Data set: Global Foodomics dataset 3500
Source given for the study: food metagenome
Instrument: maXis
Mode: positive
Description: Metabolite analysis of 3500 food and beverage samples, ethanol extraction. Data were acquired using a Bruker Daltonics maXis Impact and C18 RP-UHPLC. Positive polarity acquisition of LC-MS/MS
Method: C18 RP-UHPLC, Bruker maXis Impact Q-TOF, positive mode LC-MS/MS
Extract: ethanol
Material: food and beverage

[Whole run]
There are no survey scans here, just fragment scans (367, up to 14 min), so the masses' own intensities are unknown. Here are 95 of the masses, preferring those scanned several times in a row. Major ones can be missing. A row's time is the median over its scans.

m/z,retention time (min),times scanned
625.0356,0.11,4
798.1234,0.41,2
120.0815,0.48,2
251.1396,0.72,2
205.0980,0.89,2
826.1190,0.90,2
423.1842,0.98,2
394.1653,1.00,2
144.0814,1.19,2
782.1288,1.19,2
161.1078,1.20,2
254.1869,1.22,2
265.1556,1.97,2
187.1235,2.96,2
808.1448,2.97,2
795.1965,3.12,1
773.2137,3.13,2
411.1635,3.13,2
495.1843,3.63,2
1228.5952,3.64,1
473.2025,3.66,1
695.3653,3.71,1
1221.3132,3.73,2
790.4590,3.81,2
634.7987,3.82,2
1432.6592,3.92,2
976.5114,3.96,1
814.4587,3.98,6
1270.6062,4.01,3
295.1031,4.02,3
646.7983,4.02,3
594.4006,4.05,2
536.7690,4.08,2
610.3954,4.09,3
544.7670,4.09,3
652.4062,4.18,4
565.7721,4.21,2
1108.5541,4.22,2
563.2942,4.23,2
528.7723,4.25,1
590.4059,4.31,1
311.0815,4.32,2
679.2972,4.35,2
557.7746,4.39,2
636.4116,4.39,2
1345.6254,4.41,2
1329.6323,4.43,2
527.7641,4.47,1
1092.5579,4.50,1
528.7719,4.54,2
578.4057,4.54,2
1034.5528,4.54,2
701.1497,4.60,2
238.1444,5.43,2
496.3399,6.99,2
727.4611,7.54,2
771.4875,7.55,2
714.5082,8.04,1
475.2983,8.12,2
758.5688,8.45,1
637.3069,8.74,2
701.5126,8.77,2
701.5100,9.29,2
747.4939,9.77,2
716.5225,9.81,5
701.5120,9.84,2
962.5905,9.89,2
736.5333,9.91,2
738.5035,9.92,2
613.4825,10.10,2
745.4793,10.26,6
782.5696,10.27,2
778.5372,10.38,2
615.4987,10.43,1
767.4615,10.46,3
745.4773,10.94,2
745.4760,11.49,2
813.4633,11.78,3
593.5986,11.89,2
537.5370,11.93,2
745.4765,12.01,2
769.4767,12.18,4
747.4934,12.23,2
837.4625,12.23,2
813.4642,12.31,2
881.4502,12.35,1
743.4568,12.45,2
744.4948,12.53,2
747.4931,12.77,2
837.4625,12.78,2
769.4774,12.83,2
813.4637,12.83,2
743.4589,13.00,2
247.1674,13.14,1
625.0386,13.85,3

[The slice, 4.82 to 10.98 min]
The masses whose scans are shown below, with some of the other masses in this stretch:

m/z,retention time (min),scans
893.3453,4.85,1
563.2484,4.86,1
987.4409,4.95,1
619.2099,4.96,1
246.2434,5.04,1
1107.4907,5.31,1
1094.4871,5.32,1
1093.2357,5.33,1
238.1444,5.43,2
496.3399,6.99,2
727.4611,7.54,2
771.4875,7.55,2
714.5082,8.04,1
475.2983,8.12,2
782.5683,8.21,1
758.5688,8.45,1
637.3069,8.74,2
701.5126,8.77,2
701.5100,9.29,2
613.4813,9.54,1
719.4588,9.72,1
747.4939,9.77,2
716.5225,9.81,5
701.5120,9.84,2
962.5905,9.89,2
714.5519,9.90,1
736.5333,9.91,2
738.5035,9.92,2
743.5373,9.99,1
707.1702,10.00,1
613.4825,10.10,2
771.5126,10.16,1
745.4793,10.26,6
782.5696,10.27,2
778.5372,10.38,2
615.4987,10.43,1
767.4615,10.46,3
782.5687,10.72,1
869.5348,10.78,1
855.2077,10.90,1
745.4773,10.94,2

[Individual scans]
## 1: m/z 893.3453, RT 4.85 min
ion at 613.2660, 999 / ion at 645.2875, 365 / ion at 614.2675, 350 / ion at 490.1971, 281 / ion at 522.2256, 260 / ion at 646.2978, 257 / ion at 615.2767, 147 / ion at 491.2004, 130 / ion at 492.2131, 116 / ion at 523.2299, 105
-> Ion C44H53N4O16+, likely [M+H]+ of C44H52N4O16; structure open. Class: Tetrapyrroles and derivatives.
Peak formulas, by exact mass: 646.2978 = C32H44N3O11+ | 522.2256 = C28H32N3O7+ | 492.2131 = C27H30N3O6+ | 490.1971 = C27H28N3O6+
Structure candidates for C44H52N4O16 [M+H]+, most likely first: C=CC1=C(C)C(Cc2[nH]c(C3c4[nH]c(Cc5[nH]c(C=O)c(C)c5CCOC5OC(COC(=O)CC(=O)O)C(O)C(O)C5O)c(C)c4C(=O)C3C(=O)OC)c(CCC(=O)O)c2C)NC1=O (in silico), p=0.15 | none of these, p=0.85

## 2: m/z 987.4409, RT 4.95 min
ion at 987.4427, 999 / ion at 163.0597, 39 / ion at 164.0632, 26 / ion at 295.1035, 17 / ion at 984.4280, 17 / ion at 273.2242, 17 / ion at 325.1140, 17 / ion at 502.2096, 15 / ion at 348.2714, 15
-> Ion C45H72NaO22+, likely [M+Na]+ of C45H72O22; structure open. Another ion of the same compound would help confirm this.
Peak formulas, by exact mass: 987.4427 = C45H72NaO22+ (precursor) | 325.1140 = C12H21O10+ | 295.1035 = C11H19O9+ | 164.0632 = C13H8+• | 163.0597 = C6H11O5+

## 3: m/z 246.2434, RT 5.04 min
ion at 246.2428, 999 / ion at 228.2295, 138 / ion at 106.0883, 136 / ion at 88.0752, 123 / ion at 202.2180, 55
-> Ion formula C14H32NO2+; adduct and structure open. A better scan would help confirm this.

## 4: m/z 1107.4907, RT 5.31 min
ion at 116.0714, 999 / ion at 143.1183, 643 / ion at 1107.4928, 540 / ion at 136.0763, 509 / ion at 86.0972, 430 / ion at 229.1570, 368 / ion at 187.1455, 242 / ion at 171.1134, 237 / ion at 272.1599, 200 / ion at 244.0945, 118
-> Low-mass fragments fit 136.0763 C8H10NO+, 116.0714 C5H10NO2+, 86.0972 C5H12N+. Often a marker: 136.0763 (tyrosine immonium), 86.0972 (leucine or isoleucine immonium); isomers are possible.

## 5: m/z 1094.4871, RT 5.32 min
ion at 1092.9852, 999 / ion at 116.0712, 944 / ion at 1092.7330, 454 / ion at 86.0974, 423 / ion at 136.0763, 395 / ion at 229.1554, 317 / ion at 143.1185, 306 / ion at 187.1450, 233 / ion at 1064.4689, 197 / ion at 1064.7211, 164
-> Low-mass fragments fit 143.1185 C7H15N2O+, 136.0763 C8H10NO+, 116.0712 C5H10NO2+, 86.0974 C5H12N+. Often a marker: 136.0763 (tyrosine immonium), 86.0974 (leucine or isoleucine immonium); isomers are possible.

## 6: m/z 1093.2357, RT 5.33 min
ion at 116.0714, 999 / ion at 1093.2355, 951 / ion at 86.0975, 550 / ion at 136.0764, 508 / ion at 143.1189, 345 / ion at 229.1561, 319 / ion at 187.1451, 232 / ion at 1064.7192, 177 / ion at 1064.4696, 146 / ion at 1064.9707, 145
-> Low-mass fragments fit 143.1189 C7H15N2O+, 136.0764 C8H10NO+, 116.0714 C5H10NO2+, 86.0975 C5H12N+. Often a marker: 136.0764 (tyrosine immonium), 86.0975 (leucine or isoleucine immonium); isomers are possible.

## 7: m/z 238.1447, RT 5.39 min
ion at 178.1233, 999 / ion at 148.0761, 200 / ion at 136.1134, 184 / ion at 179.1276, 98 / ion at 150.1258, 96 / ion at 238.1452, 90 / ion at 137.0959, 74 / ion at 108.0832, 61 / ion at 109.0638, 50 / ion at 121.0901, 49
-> Ion C13H20NO3+, likely [M+H]+ of C13H19NO3; structure open.
Peak formulas, by exact mass: 238.1452 = C13H20NO3+ (precursor) | 178.1233 = C11H16NO+ loss of C2H4O2 | 148.0761 = C9H10NO+ loss of C4H10O2 | 137.0959 = C9H13O+ | 136.1134 = C9H14N+

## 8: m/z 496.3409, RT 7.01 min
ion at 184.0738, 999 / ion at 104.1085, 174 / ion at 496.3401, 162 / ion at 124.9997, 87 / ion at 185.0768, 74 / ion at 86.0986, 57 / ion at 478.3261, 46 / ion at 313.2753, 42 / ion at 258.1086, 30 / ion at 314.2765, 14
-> [M+H]+ of LPC 16:0, C24H50NO7P (rule-based lipid annotation). Branching and the place of the chain on the backbone are not determined.
Peak formulas, by exact mass: 496.3401 = C24H51NO7P+ (precursor) | 313.2753 = C19H37O3+ | 184.0738 = C5H15NO4P+ | 124.9997 = C2H6O4P+

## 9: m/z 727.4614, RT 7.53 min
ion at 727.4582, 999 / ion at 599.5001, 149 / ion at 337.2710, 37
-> Ion formula C37H68NaO12+; adduct and structure open. Another ion of the same compound would help confirm this.

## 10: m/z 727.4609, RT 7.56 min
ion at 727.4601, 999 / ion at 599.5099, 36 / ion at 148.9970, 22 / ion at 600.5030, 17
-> Tentative composition C37H68NaO12+. Another ion of the same compound would help confirm this.

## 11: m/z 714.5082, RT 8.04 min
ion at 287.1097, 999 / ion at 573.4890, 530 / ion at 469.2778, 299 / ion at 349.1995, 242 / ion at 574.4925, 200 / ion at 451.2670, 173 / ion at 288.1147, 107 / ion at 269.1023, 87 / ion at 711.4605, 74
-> phosphatidylethanolamine; PE 34:3; C39H72NO8P; [M+H]+.
Peak formulas, by exact mass: 573.4890 = C37H65O4+

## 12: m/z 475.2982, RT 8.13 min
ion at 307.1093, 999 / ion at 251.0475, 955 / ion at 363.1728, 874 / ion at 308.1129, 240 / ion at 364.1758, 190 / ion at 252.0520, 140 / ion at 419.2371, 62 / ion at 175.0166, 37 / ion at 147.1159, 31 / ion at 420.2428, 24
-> Ion C28H44O4P+, likely [M+H]+ of C28H43O4P; structure open. Class: Organic phosphoric acids and derivatives.
Peak formulas, by exact mass: 419.2371 = C24H36O4P+ loss of C4H8 | 363.1728 = C20H28O4P+ | 307.1093 = C16H20O4P+ | 251.0475 = C12H12O4P+

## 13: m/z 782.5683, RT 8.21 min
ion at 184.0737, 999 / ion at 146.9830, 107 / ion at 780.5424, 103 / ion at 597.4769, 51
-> Tentative composition C44H81NO8P+. Class: Glycerophospholipids.
Peak formulas, by exact mass: 184.0737 = C5H15NO4P+

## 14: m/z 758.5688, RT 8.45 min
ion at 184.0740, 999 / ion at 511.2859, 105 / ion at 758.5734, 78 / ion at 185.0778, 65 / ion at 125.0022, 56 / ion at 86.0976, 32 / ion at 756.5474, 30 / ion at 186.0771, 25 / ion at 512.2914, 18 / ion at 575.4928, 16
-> Level 3: PC 34:2 | C42H80NO8P | [M+H]+.
Peak formulas, by exact mass: 758.5734 = C42H81NO8P+ (precursor) | 184.0740 = C5H15NO4P+

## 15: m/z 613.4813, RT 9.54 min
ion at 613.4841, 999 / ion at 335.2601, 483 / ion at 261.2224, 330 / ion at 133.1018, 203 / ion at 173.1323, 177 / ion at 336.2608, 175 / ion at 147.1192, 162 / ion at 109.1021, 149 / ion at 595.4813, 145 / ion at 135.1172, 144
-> Ion C39H65O5+, likely [M+H]+ of C39H64O5; structure open. Class: Glycerolipids.
Peak formulas, by exact mass: 613.4841 = C39H65O5+ (precursor) | 335.2601 = C21H35O3+ | 261.2224 = C18H29O+ | 173.1323 = C13H17+ | 135.1172 = C10H15+ | 133.1018 = C10H13+ | 109.1021 = C8H13+

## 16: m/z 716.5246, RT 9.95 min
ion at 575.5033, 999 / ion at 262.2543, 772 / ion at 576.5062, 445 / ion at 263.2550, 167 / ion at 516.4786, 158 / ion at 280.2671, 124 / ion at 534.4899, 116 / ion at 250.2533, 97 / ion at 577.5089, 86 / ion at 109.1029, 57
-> Level 3: PE 34:2 | C39H74NO8P | [M+H]+.
Peak formulas, by exact mass: 575.5033 = C37H67O4+ | 534.4899 = C34H64NO3+ | 516.4786 = C34H62NO2+ | 262.2543 = C18H32N+ | 250.2533 = C17H32N+

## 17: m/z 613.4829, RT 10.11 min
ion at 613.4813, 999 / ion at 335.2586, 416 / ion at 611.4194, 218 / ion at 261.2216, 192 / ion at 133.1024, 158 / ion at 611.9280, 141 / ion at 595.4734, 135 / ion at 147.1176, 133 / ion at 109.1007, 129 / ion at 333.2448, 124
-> Ion C39H65O5+, likely [M+H]+ of C39H64O5; structure open. Class: Glycerolipids.
Peak formulas, by exact mass: 613.4813 = C39H65O5+ (precursor) | 595.4734 = C39H63O4+ loss of H2O | 335.2586 = C21H35O3+ | 333.2448 = C21H33O3+ | 261.2216 = C18H29O+ | 147.1176 = C11H15+ | 133.1024 = C10H13+ | 109.1007 = C8H13+

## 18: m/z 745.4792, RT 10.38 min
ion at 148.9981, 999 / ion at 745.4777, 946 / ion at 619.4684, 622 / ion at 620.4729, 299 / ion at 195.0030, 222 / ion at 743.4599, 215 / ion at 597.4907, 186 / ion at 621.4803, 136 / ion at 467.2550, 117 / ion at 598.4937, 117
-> Ion C41H71NaO8P+, likely [M+Na]+ of C41H71O8P; structure open. Class: Glycerophospholipids.
Peak formulas, by exact mass: 745.4777 = C41H71NaO8P+ (precursor) | 598.4937 = C37H67NaO4+• | 195.0030 = C3H9NaO6P+ | 148.9981 = C2H7NaO4P+

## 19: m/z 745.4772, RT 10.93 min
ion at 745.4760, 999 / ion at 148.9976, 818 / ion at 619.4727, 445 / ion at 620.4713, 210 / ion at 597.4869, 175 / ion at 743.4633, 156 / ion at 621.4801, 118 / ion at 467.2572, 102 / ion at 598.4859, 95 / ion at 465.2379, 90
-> Ion C41H71NaO8P+, likely [M+Na]+ of C41H71O8P; structure open. Class: Glycerophospholipids.
Peak formulas, by exact mass: 745.4760 = C41H71NaO8P+ (precursor) | 465.2379 = C23H39NaO6P+ | 148.9976 = C2H7NaO4P+

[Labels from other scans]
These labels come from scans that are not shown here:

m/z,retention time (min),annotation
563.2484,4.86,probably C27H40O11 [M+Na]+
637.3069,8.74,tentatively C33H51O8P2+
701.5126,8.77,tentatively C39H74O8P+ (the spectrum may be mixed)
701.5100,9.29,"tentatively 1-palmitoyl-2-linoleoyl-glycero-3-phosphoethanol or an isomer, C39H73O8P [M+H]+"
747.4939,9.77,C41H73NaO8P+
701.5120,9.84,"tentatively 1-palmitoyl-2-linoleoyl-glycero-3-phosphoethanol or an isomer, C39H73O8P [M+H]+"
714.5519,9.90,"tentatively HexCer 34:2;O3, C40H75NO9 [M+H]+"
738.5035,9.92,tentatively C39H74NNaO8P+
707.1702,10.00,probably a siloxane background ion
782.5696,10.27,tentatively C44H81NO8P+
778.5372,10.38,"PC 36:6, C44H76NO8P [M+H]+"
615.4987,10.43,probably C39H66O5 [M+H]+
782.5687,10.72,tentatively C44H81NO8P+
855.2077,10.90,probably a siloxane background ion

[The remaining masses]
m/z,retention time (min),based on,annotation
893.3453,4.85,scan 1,probably C44H52N4O16 [M+H]+
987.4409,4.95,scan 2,probably C45H72O22 [M+Na]+
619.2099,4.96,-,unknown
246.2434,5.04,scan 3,probably C14H32NO2+
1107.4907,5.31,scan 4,unknown
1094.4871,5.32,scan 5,unknown
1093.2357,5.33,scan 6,unknown
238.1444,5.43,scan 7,probably C13H19NO3 [M+H]+
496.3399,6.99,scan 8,"LPC 16:0, C24H50NO7P [M+H]+"
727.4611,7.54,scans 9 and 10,probably C37H68NaO12+
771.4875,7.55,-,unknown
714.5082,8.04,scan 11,"PE 34:3, C39H72NO8P [M+H]+"
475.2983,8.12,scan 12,probably C28H43O4P [M+H]+
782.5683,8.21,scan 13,tentatively C44H81NO8P+
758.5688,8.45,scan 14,"PC 34:2, C42H80NO8P [M+H]+"
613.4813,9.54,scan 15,probably C39H64O5 [M+H]+
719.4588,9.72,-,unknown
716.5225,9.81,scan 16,"PE 34:2, C39H74NO8P [M+H]+"
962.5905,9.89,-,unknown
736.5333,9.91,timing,probably [M+Na]+ of the molecule that gives 714.5519 (tentatively HexCer 34:2;O3)
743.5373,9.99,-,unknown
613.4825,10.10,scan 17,probably C39H64O5 [M+H]+
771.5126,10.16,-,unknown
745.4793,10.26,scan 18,probably C41H71O8P [M+Na]+
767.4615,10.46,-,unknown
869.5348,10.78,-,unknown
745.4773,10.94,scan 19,probably C41H71O8P [M+Na]+

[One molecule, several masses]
- At 9.90 min, 2 masses probably come from one molecule, tentatively HexCer 34:2;O3 (C40H75NO9): 714.5519 [M+H]+ and 736.5333 [M+Na]+.